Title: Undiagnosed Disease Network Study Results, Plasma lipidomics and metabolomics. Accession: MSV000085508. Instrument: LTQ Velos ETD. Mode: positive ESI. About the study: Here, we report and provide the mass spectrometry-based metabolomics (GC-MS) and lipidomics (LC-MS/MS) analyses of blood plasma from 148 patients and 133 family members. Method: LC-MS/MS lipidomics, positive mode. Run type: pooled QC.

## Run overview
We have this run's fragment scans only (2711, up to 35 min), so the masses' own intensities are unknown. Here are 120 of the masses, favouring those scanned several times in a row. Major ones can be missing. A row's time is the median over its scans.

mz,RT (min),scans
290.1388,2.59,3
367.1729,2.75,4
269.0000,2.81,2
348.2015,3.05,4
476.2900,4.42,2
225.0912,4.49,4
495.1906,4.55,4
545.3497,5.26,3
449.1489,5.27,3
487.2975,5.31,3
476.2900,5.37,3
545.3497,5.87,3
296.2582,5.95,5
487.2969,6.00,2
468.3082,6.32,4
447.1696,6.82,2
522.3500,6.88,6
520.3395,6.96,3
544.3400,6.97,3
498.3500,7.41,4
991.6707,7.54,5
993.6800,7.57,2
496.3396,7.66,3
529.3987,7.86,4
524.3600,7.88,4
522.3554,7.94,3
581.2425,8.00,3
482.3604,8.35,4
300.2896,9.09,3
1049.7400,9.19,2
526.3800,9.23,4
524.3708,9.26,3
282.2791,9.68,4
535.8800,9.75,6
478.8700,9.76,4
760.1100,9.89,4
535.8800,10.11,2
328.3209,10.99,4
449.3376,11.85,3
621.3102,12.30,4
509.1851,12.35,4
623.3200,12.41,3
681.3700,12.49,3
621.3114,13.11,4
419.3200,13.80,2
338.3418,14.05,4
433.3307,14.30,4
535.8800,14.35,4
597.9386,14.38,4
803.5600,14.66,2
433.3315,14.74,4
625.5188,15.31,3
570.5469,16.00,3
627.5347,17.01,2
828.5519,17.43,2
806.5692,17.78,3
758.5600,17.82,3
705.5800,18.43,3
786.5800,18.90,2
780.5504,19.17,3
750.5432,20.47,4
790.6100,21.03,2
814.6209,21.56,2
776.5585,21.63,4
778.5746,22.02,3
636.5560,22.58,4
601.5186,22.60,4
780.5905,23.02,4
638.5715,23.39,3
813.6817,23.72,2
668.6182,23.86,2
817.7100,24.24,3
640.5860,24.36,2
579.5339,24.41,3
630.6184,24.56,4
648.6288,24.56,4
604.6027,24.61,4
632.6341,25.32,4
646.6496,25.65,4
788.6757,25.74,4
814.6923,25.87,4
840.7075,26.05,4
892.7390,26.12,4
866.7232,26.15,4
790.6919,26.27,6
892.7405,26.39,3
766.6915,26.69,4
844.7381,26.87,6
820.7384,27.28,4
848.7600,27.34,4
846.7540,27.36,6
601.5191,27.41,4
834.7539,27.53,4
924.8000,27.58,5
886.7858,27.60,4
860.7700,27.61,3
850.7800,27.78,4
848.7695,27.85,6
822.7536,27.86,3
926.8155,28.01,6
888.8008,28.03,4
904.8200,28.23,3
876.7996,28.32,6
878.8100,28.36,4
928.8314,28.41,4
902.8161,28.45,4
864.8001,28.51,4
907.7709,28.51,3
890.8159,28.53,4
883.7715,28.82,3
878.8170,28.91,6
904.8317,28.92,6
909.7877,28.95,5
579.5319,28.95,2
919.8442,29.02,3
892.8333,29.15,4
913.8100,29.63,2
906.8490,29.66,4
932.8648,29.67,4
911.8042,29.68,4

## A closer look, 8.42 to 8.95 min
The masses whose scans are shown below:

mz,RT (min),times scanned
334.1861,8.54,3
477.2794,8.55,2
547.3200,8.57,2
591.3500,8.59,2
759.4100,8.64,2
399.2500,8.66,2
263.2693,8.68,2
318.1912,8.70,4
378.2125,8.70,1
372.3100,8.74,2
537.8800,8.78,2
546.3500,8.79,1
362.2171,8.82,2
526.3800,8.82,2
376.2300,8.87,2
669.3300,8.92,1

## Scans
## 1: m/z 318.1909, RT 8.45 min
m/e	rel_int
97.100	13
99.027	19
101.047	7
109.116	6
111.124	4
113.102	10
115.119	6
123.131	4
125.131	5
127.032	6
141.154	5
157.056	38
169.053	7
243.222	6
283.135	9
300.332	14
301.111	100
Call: The ion is C15H28NO6+. A better scan would help confirm this. Some main peaks are unassigned, so the spectrum may be mixed.

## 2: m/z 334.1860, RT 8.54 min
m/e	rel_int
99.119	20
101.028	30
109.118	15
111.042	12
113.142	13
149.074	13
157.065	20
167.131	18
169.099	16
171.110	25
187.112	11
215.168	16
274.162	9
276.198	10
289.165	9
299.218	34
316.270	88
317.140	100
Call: Ion formula probably C15H28NO7+. A better scan would help confirm this.

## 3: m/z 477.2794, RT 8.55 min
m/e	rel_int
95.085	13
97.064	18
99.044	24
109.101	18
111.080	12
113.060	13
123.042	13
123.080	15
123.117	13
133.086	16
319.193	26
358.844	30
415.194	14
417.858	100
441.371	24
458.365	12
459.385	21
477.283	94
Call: Small ions: 133.086 C6H13O3+, 123.117 C9H15+, 123.080 C8H11O+, 109.101 C8H13+, 99.044 C5H7O2+.

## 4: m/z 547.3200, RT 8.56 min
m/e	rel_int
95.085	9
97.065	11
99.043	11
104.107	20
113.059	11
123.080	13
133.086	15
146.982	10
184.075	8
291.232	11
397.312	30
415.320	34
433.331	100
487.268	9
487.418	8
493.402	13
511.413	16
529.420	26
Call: Small ions: 133.086 C6H13O3+, 104.107 C5H14NO+, 97.065 C6H9O+.

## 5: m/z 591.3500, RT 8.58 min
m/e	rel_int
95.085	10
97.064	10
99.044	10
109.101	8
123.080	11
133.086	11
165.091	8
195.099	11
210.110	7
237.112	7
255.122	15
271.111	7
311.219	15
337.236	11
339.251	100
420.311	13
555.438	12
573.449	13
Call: Small ions: 133.086 C6H13O3+, 109.101 C8H13+.

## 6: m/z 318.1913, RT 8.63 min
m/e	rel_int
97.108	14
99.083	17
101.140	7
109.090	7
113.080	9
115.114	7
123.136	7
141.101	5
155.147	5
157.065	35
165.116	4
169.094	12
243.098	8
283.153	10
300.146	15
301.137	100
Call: The ion is C15H28NO6+. A better scan would help confirm this. Some main peaks are unassigned, so the spectrum may be mixed.

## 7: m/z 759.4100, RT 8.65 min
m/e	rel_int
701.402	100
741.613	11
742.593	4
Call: Unknown.

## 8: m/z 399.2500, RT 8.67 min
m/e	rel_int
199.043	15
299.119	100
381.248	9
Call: The ion is C18H40O7P+. A better scan would help confirm this. Some main peaks are unassigned, so the spectrum may be mixed.

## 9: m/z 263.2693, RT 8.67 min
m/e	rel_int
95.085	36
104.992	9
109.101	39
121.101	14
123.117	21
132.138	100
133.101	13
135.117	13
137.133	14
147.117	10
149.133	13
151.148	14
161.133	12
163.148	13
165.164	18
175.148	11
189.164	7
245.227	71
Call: Ion formula probably C14H35N2O2+. A better scan would help confirm this. Confidence 0.72.

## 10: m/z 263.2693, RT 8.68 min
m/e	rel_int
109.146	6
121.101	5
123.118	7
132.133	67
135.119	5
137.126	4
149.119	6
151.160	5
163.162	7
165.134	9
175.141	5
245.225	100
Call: Ion formula probably C14H35N2O2+. A better scan would help confirm this. Some main peaks are unassigned, so the spectrum may be mixed.

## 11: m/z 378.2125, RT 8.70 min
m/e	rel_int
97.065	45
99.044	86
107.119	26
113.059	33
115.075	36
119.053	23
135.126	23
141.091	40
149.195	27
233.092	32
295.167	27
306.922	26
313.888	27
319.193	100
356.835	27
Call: Ion formula probably C17H32NO8+. The call may need more than this one scan.

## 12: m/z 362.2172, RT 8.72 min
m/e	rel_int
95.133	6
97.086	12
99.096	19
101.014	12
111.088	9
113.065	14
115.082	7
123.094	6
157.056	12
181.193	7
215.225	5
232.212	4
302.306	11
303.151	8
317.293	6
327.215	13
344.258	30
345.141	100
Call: The ion is C17H32NO7+. A better scan would help confirm this.

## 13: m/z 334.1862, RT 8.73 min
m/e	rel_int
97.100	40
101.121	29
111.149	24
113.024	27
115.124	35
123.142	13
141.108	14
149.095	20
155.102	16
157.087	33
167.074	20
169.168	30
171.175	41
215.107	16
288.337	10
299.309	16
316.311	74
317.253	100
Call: The ion is C15H28NO7+. A better scan would help confirm this.

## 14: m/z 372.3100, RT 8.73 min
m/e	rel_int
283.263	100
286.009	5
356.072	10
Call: Ion formula probably C21H42NO4+. A better scan would help confirm this. Confidence 0.83.

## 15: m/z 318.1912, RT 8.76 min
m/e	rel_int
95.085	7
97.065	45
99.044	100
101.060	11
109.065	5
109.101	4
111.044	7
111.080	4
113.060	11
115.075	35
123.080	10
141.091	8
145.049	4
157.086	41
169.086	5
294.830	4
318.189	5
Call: Fragments: 99.044 C5H7O2+, 97.065 C6H9O+. Ion C15H28NO6+, likely [M+NH4]+ of C15H24O6; structure open. Confidence 0.87.
Possible structures for C15H24O6 [M+NH4]+ (probability): CC=COC1C(C2COC(C)(C)O2)OC2OC(C)(C)OC21 0.11 | something else 0.89

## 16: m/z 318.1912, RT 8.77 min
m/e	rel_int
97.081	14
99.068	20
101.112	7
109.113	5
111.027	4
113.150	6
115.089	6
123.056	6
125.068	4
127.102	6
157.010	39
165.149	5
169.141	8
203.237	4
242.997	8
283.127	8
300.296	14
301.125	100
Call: The ion is C15H28NO6+. A better scan would help confirm this. Some main peaks are unassigned, so the spectrum may be mixed.

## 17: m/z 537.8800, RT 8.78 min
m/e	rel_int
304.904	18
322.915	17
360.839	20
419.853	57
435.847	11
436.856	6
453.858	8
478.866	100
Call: Reads as inorganic or metal-containing ion. Confidence 0.80.

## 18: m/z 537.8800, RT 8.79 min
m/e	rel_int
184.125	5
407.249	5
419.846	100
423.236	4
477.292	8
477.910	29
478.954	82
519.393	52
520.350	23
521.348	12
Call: Reads as inorganic or metal-containing ion. A better scan would help confirm this. Confidence 0.78.

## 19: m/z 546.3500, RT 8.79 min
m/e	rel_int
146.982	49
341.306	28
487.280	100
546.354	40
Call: Assigned product ions: 487.280 C23H45NaO7P+, 341.306 C21H41O3+, 146.982 C2H5NaO4P+. Probably LPC 18:0, C26H54NO7P, as [M+Na]+. Confidence 0.74.

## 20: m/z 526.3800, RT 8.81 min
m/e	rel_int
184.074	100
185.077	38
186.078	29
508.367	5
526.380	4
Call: Ion formula probably C26H55NO7P+. What was isolated is the M+2 isotope of that ion. Confidence 0.77.

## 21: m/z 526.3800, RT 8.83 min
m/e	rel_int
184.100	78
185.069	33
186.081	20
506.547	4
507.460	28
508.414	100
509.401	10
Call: Ion formula probably C26H55NO7P+. What was isolated is the M+2 isotope of that ion.

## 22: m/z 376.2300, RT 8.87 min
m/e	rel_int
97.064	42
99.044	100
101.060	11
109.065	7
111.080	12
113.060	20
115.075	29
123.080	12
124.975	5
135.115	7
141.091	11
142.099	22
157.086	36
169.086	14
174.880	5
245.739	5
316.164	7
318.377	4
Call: Formula candidates: C16H35NNaO7+, score 0.69. The first would be C16H35NO7 as [M+Na]+. Under C16H35NNaO7+: fragments: 169.086 C9H13O3+, 157.086 C8H13O3+, 115.075 C6H11O2+, 113.060 C6H9O2+, 99.044 C5H7O2+, 97.064 C6H9O+.

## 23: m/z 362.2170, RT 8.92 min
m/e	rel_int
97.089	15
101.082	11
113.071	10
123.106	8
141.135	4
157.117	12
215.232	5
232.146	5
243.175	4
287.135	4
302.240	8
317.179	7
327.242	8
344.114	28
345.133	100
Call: The ion is C17H32NO7+. A better scan would help confirm this.

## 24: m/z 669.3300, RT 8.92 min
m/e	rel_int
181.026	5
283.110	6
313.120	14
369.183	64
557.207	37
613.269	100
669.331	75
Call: Mass differences fit C4H8 to 613.269. Formula candidates: C34H55O9P2+, score 0.14.

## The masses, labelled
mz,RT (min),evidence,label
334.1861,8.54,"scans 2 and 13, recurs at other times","tentatively C15H28NO7+ (perhaps background, or a peak's tail)"
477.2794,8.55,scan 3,unknown
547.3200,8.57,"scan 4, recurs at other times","unknown (perhaps background, or a peak's tail)"
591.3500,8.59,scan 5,unknown
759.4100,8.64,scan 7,unknown
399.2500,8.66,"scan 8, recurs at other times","probably C18H40O7P+ (the spectrum may be mixed) (perhaps background, or a peak's tail)"
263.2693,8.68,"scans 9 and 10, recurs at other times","tentatively C14H35N2O2+ (perhaps background, or a peak's tail)"
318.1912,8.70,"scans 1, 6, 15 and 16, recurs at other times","probably C15H24O6 [M+NH4]+ (perhaps background, or a peak's tail)"
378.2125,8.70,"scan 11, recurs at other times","tentatively C17H32NO8+ (perhaps background, or a peak's tail)"
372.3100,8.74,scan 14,tentatively C21H42NO4+
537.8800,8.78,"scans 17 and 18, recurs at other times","probably an inorganic or metal-containing ion (perhaps background, or a peak's tail)"
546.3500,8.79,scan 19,"likely LPC 18:0, C26H54NO7P [M+Na]+"
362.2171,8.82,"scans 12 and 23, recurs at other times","probably C17H32NO7+ (perhaps background, or a peak's tail)"
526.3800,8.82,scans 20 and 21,perhaps an isotope peak of C26H55NO7P+
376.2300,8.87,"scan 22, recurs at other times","unknown (perhaps background, or a peak's tail)"
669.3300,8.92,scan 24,unknown